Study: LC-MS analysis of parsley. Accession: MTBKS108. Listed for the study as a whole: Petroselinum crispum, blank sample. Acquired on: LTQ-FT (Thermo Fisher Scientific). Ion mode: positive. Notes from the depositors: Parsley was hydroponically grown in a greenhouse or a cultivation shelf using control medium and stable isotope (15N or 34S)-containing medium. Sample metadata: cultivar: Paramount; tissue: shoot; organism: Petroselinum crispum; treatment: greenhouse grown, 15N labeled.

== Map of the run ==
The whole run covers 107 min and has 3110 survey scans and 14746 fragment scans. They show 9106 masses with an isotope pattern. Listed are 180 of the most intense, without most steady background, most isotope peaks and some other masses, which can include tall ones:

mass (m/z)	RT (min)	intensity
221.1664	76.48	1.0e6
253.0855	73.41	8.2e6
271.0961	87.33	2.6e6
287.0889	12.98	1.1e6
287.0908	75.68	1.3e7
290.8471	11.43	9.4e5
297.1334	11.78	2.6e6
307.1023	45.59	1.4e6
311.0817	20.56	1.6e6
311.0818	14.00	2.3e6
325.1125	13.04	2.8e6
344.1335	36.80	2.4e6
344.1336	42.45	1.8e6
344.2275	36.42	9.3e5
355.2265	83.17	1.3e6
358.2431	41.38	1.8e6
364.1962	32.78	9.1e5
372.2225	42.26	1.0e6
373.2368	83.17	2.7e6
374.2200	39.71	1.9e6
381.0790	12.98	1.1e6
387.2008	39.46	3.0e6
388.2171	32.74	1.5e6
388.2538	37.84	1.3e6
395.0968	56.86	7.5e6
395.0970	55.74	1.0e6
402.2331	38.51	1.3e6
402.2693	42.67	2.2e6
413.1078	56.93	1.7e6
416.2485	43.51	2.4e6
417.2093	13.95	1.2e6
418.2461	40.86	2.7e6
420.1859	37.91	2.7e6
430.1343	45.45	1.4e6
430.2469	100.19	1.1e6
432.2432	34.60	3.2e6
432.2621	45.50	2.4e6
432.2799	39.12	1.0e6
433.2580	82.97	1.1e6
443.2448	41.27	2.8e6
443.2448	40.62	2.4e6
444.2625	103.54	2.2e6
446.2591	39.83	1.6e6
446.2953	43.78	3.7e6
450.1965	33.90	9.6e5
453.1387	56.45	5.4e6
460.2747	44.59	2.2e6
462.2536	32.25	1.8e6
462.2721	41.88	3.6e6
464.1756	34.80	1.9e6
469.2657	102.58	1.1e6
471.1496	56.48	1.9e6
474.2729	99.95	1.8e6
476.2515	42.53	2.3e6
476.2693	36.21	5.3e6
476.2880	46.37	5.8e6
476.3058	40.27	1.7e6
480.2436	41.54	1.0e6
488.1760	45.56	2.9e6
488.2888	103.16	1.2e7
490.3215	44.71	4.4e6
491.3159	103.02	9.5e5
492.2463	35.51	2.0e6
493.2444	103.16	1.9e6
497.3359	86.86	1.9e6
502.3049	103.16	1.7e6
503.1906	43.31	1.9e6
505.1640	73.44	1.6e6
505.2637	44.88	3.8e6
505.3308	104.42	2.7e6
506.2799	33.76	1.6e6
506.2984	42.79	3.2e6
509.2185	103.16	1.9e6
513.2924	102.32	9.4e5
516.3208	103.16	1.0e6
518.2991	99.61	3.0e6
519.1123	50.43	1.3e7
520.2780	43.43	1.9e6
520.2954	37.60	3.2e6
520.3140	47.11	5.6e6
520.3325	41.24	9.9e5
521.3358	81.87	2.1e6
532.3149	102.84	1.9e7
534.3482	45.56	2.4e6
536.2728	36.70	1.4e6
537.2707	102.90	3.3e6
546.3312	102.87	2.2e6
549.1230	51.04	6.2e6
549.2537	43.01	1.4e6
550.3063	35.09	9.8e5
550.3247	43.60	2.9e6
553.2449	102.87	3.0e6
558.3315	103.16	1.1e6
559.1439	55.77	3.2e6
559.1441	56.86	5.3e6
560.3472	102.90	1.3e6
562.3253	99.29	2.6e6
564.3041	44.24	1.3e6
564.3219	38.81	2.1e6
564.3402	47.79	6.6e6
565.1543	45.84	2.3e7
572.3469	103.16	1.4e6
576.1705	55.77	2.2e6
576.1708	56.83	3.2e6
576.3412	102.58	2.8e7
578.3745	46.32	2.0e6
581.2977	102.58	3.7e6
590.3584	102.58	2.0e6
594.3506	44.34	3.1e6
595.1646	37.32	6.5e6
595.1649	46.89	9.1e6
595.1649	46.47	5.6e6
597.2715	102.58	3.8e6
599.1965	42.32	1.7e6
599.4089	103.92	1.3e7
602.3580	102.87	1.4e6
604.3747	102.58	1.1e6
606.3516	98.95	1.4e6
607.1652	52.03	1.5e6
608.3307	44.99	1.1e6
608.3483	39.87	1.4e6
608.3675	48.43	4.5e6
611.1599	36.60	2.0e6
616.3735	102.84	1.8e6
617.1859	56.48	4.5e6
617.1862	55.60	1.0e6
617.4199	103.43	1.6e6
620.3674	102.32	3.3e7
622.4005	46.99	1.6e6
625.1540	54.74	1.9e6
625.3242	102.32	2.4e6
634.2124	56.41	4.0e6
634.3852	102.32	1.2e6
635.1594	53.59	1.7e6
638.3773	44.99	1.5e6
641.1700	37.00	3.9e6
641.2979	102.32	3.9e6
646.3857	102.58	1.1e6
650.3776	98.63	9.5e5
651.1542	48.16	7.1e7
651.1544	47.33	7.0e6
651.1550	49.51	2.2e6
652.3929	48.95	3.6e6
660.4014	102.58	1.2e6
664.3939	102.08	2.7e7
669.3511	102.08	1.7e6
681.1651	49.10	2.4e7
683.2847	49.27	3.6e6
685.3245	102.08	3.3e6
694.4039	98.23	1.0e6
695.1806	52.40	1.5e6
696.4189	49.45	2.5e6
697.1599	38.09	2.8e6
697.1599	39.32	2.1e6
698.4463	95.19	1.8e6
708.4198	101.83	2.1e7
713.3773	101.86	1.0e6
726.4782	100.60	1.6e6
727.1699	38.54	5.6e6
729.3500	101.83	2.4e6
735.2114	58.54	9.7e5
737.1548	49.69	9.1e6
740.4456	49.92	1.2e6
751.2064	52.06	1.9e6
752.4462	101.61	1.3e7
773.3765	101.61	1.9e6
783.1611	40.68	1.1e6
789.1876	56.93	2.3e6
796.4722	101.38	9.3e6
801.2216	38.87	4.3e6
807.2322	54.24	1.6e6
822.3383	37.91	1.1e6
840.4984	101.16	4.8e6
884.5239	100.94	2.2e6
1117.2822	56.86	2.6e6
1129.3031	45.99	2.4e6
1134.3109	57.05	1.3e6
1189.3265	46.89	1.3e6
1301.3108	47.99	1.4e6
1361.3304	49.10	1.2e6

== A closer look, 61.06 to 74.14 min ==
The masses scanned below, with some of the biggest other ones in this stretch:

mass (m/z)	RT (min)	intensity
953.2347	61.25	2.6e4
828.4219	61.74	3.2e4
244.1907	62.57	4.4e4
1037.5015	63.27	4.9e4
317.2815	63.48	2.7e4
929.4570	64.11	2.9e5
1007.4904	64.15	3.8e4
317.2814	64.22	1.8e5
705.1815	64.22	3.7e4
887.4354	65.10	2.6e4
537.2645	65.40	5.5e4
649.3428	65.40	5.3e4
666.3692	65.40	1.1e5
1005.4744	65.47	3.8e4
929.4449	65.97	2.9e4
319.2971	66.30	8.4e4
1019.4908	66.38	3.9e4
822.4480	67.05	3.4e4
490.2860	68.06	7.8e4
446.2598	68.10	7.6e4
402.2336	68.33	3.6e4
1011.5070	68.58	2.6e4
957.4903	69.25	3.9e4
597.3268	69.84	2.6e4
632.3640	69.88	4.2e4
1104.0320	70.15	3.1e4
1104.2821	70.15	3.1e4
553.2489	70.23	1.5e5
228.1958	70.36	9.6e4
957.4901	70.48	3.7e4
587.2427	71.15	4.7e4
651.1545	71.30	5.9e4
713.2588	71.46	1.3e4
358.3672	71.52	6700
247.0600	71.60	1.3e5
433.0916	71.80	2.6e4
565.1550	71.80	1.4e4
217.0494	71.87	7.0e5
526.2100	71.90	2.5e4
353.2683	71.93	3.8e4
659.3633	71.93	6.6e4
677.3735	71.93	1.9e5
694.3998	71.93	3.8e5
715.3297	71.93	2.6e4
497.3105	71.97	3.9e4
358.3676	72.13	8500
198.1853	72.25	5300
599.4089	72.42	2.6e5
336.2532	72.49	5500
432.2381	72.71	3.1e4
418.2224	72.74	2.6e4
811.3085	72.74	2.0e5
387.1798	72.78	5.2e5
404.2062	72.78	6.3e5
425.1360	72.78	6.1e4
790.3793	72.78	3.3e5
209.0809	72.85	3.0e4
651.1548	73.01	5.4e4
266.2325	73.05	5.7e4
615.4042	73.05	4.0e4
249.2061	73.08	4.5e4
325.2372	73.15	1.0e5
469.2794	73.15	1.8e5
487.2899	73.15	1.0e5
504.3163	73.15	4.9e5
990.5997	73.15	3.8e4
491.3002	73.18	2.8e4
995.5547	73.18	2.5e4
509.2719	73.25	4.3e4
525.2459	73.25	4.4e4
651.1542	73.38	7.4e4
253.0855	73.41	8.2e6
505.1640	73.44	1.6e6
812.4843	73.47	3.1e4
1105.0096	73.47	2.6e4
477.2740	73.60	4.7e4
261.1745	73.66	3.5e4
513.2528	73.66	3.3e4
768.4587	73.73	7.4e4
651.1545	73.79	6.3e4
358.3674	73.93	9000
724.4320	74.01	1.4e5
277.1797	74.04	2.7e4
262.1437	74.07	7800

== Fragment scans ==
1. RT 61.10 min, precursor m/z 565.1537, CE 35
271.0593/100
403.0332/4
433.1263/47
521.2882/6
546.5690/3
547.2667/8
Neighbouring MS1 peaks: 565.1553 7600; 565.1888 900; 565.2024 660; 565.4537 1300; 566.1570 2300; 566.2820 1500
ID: Best ion formula, uncertain: C26H29O14+.
Peaks: 271.0593: C15H11O5+; 433.1263: C25H21O7+

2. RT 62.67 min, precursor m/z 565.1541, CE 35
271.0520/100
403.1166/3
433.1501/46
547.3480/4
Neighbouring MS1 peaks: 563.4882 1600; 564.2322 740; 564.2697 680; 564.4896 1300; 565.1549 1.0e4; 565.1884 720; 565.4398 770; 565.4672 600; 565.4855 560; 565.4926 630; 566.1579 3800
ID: Formula candidates: C30H31O7P2+, score 0.11. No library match.

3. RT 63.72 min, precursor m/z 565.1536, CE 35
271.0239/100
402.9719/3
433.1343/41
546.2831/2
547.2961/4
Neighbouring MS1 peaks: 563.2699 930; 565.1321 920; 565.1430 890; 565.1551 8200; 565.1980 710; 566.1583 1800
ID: Formula candidates: C26H29O14+, score 0.60; C20H30N4O13P+, score 0.17. Top candidate: [M+H]+ of C26H28O14. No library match.

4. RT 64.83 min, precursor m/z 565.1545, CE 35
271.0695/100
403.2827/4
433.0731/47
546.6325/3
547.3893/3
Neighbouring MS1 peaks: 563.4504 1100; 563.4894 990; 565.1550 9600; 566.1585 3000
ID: Ion formula C26H29O14+; adduct and structure open. This scan alone may not settle the call. Much of the strong signal is not assigned to this ion.

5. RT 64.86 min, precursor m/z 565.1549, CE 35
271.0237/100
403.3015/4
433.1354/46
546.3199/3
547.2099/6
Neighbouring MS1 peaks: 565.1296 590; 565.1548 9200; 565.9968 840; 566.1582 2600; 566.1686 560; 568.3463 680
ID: Ion formula C26H29O14+; adduct and structure open.
Peaks: 433.1354: C18H25O12+ (loss of C8H4O2)
Chance of each structure for C26H28O14 [M+H]+: Schaftoside, O=c1cc(-c2ccc(O)cc2)oc2c(C3OCC(O)C(O)C3O)c(O)c(C3OC(CO)C(O)C(O)C3O)c(O)c12 0.15; Apiin, O=c1cc(-c2ccc(O)cc2)oc2cc(OC3OC(CO)C(O)C(O)C3OC3OCC(O)(CO)C3O)cc(O)c12 0.06; Isoschaftoside, O=c1cc(-c2ccc(O)cc2)oc2c(C3OC(CO)C(O)C(O)C3O)c(O)c(C3OCC(O)C(O)C3O)c(O)c12 0.03; not listed 0.76

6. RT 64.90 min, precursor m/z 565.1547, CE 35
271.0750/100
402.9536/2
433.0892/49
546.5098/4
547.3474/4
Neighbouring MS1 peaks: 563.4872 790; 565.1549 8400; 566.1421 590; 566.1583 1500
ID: Ion formula C26H29O14+; adduct and structure open. This scan alone may not settle the call.
Peaks: 271.0750: C19H11O2+
Chance of each structure for C26H28O14 [M+H]+: Schaftoside, O=c1cc(-c2ccc(O)cc2)oc2c(C3OCC(O)C(O)C3O)c(O)c(C3OC(CO)C(O)C(O)C3O)c(O)c12 0.12; Apiin, O=c1cc(-c2ccc(O)cc2)oc2cc(OC3OC(CO)C(O)C(O)C3OC3OCC(O)(CO)C3O)cc(O)c12 0.04; not listed 0.84

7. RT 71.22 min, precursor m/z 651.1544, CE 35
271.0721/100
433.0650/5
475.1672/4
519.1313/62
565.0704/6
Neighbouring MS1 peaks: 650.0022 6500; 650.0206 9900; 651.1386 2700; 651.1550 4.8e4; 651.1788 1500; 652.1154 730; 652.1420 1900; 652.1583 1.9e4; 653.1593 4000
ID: Formula candidates: C23H32N4O16P+, score 0.10. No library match.

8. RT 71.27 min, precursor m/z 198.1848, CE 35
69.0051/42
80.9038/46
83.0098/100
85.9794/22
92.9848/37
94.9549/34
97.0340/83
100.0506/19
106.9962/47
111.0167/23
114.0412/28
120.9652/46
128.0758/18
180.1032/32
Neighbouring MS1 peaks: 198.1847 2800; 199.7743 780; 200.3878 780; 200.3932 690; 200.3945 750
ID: Best ion formula, uncertain: C12H24NO+. Much of the strong signal is not assigned to this ion.

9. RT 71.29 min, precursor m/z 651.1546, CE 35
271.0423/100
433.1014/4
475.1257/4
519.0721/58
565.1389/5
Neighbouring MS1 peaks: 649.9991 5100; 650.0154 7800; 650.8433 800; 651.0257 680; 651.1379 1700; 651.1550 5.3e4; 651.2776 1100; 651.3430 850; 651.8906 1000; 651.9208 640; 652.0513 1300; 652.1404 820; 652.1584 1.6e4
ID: Formula candidates: C23H32N4O16P+, score 0.19. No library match.

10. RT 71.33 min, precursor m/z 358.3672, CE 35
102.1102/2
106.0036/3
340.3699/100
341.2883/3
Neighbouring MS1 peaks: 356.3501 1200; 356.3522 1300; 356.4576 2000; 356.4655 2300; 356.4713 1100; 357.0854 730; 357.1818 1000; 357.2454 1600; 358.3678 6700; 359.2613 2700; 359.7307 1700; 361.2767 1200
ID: Best ion formula, uncertain: C22H48NO2+. Much of the strong signal is not assigned to this ion.

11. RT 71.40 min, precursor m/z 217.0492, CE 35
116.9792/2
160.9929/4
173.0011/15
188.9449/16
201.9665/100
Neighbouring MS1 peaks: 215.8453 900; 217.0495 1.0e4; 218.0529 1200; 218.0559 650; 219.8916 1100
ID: Best ion formula, uncertain: C12H9O4+. This scan alone may not settle the call. Much of the strong signal is not assigned to this ion.

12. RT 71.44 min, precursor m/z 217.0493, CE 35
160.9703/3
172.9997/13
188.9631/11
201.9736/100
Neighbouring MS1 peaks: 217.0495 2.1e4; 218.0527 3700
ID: Best ion formula, uncertain: C12H9O4+. This scan alone may not settle the call. Much of the strong signal is not assigned to this ion.

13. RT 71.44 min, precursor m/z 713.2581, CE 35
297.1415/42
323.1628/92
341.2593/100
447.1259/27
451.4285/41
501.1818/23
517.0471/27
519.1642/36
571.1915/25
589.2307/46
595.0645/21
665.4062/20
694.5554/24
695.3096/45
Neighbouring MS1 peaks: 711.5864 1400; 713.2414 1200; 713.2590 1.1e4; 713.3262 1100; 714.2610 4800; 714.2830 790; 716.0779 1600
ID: Formula candidates: C33H46O15P+, score 0.14. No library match.

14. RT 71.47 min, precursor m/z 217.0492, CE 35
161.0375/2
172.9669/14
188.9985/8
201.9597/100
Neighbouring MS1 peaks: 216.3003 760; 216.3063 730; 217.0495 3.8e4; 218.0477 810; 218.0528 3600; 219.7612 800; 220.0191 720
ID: Best ion formula, uncertain: C12H9O4+. This scan alone may not settle the call. Much of the strong signal is not assigned to this ion.

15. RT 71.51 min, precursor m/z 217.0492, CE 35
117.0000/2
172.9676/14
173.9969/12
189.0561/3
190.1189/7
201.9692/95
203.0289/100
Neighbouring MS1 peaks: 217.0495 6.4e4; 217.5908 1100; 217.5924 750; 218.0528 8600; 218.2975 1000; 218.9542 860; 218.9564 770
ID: Best ion formula, uncertain: C12H9O4+. This scan alone may not settle the call. Much of the strong signal is not assigned to this ion.

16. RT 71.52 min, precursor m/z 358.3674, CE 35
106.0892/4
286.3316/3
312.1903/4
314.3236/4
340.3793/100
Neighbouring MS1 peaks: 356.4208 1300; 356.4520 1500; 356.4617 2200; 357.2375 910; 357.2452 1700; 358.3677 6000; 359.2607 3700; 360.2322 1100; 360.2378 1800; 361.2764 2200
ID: Best ion formula, uncertain: C22H48NO2+. Much of the strong signal is not assigned to this ion.

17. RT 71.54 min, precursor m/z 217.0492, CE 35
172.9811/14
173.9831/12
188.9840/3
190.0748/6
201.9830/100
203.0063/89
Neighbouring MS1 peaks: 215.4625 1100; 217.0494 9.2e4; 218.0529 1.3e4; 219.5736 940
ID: Best ion formula, uncertain: C12H9O4+. This scan alone may not settle the call. Much of the strong signal is not assigned to this ion.

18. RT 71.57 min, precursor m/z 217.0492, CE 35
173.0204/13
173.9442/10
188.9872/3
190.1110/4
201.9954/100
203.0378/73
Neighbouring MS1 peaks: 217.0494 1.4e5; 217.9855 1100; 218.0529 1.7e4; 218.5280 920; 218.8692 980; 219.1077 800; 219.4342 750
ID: Best ion formula, uncertain: C12H9O4+. This scan alone may not settle the call. Much of the strong signal is not assigned to this ion.

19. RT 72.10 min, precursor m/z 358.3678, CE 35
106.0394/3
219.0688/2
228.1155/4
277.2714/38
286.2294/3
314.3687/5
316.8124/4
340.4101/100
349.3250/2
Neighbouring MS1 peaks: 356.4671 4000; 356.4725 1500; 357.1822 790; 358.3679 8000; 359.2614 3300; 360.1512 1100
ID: Best ion formula, uncertain: C22H48NO2+. Much of the strong signal is not assigned to this ion.

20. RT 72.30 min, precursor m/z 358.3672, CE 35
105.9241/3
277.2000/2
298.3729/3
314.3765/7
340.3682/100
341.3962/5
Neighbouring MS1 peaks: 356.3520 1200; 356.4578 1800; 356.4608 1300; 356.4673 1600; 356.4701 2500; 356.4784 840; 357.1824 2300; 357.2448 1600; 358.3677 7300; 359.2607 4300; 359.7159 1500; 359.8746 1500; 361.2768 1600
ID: Best ion formula, uncertain: C22H48NO2+. Much of the strong signal is not assigned to this ion.

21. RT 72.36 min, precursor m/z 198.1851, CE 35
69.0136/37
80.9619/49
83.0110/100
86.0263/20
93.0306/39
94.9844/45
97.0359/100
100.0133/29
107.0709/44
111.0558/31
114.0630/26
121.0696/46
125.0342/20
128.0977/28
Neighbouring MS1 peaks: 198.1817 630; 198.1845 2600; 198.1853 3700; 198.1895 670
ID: Best ion formula, uncertain: C12H24NO+. Much of the strong signal is not assigned to this ion. The spectrum may be mixed.

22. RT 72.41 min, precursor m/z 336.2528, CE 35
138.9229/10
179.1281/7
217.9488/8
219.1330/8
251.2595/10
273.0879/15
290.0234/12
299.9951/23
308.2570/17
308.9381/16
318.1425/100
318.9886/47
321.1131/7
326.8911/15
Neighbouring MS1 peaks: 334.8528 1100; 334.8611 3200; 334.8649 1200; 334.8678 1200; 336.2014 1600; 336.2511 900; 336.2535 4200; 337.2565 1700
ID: Best ion formula, uncertain: C20H34NO3+. Much of the strong signal is not assigned to this ion.

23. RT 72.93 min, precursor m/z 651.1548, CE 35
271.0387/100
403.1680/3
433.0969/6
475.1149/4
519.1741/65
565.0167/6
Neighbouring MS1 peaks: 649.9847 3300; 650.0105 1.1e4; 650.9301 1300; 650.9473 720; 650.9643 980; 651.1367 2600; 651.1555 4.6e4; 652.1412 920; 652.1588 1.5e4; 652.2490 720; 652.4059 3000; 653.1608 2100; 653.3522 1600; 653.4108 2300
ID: Formula candidates: C23H32N4O16P+, score 0.08. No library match.

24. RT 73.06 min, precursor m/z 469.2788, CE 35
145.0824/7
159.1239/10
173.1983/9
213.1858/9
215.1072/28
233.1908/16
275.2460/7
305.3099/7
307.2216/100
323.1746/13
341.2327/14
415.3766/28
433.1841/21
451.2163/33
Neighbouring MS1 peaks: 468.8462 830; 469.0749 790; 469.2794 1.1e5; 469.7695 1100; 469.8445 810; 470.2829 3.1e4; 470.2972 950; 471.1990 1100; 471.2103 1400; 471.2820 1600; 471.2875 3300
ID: Best ion formula, uncertain: C25H41O8+. Much of the strong signal is not assigned to this ion.

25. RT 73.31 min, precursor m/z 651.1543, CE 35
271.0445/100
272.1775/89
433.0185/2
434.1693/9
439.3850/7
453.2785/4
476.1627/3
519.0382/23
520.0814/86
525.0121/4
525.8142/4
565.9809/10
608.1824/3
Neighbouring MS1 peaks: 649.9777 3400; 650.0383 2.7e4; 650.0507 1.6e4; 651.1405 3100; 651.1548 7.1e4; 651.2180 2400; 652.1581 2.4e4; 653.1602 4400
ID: Formula candidates: C23H32N4O16P+, score 0.10. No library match.

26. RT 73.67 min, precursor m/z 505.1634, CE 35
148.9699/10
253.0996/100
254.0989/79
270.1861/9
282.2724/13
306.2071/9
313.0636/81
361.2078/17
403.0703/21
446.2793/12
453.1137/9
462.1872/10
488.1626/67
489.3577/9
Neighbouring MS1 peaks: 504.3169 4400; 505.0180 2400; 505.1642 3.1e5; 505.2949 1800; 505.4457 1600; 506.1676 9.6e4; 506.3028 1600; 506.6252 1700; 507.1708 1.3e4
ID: Formula candidates: C24H29N2O8S+, score 0.25. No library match.

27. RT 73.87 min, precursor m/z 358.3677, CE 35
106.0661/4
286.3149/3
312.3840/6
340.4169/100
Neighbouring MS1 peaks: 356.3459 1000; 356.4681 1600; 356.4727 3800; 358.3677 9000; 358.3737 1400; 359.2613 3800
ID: Best ion formula, uncertain: C22H48NO2+. Much of the strong signal is not assigned to this ion.

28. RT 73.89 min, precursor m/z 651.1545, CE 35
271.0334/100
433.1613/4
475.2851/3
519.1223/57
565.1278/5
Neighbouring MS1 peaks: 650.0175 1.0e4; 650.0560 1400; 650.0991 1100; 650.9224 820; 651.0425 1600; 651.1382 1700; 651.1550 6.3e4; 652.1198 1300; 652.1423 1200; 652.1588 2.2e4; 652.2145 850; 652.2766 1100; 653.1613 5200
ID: Formula candidates: C33H33O10P2+, score 0.13. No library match.

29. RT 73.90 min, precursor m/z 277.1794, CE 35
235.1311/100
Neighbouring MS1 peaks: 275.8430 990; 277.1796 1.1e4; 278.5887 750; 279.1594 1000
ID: Best ion formula, uncertain: C17H25O3+. This scan alone may not settle the call.

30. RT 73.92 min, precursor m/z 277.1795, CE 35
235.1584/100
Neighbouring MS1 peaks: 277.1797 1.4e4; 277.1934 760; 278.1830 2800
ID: Best ion formula, uncertain: C17H25O3+. This scan alone may not settle the call. Much of the strong signal is not assigned to this ion.

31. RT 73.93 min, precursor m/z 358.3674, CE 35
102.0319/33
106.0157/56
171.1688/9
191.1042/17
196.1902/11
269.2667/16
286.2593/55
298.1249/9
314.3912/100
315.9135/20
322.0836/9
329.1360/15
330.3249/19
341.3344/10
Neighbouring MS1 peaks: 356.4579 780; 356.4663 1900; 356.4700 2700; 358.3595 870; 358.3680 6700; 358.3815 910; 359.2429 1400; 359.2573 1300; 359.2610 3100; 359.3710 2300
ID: Best ion formula, uncertain: C22H48NO2+. Much of the strong signal is not assigned to this ion.

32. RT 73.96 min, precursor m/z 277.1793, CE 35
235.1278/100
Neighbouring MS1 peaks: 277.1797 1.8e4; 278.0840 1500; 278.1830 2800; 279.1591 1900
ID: Best ion formula, uncertain: C17H25O3+. This scan alone may not settle the call. Much of the strong signal is not assigned to this ion.

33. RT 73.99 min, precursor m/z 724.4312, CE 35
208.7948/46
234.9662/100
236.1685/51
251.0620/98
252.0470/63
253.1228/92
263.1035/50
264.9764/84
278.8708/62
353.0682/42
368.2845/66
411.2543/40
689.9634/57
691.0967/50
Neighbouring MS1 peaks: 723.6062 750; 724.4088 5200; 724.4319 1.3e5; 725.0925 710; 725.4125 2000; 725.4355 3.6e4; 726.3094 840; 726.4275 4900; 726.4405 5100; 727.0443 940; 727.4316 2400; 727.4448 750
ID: Formula candidates: C35H68NO10P2+, score 0.44. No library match.

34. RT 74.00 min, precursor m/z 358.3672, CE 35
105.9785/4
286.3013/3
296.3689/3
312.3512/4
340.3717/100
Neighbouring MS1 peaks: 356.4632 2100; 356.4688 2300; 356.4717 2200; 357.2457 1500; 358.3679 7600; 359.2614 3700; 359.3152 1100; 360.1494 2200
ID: Best ion formula, uncertain: C22H48NO2+. Much of the strong signal is not assigned to this ion.

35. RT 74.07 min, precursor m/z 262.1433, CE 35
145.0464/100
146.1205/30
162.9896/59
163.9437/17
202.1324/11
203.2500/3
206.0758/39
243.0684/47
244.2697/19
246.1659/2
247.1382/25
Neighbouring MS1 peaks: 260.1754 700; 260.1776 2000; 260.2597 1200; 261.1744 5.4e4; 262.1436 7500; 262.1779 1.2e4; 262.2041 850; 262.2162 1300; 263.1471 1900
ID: Best ion formula, uncertain: C15H20NO3+. This scan alone may not settle the call. Much of the strong signal is not assigned to this ion. The spectrum may be mixed.

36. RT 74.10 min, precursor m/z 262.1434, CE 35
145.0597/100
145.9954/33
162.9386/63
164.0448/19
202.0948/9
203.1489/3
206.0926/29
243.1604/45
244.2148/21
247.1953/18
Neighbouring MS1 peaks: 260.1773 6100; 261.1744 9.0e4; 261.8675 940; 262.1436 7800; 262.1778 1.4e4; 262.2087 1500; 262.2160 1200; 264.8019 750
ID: Best ion formula, uncertain: C15H20NO3+. This scan alone may not settle the call. Much of the strong signal is not assigned to this ion. The spectrum may be mixed.

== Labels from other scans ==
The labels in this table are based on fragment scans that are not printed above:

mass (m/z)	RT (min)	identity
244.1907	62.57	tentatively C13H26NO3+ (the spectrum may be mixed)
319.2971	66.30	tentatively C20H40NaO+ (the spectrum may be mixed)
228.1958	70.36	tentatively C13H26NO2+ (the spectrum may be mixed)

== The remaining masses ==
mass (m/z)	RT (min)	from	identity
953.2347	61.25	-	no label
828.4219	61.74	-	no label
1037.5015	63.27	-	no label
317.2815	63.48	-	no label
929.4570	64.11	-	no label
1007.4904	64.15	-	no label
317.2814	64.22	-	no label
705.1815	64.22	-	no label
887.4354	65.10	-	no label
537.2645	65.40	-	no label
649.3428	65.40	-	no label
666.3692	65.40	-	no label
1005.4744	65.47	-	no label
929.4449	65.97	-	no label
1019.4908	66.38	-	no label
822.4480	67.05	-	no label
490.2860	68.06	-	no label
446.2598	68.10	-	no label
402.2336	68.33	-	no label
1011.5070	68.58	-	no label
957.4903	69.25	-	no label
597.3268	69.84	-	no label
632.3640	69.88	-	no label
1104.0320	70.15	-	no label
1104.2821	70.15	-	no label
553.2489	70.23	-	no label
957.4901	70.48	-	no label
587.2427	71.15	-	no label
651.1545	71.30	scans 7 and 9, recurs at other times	no label (perhaps background, or a peak's tail)
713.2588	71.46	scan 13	no label
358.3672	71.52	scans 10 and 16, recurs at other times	tentatively C22H48NO2+ (the spectrum may be mixed) (perhaps background, or a peak's tail)
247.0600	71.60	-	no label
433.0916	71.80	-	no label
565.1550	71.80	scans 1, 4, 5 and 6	tentatively C26H29O14+
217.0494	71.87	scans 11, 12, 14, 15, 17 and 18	tentatively C12H9O4+ (the spectrum may be mixed)
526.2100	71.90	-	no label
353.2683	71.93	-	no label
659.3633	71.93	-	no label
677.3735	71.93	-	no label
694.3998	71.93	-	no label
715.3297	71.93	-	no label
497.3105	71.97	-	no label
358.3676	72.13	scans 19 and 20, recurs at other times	tentatively C22H48NO2+ (the spectrum may be mixed) (perhaps background, or a peak's tail)
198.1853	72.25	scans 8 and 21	tentatively C12H24NO+ (the spectrum may be mixed)
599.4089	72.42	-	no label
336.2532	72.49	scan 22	tentatively C20H34NO3+ (the spectrum may be mixed)
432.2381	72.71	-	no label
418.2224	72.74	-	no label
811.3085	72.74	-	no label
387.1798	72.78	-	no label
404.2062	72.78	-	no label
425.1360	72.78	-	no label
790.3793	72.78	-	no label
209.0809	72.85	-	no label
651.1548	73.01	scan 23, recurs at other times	no label (perhaps background, or a peak's tail)
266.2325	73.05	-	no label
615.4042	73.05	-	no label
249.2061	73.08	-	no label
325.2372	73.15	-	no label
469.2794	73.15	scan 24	tentatively C25H41O8+ (the spectrum may be mixed)
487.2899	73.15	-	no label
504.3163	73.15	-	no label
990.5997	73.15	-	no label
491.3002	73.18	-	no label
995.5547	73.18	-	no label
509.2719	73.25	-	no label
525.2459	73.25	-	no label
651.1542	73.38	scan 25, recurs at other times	no label (perhaps background, or a peak's tail)
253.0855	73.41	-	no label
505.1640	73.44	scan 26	no label
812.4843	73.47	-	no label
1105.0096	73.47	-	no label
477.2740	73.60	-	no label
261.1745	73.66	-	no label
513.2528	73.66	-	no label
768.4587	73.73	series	probably an ethoxylated polymer, one of a series 44.026 Da apart in neutral mass
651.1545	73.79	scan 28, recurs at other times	no label (perhaps background, or a peak's tail)
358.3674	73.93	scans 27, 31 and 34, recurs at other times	tentatively C22H48NO2+ (the spectrum may be mixed) (perhaps background, or a peak's tail)
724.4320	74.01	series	probably an ethoxylated polymer, one of a series 44.026 Da apart in neutral mass
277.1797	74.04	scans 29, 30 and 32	tentatively C17H25O3+
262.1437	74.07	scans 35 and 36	tentatively C15H20NO3+ (the spectrum may be mixed)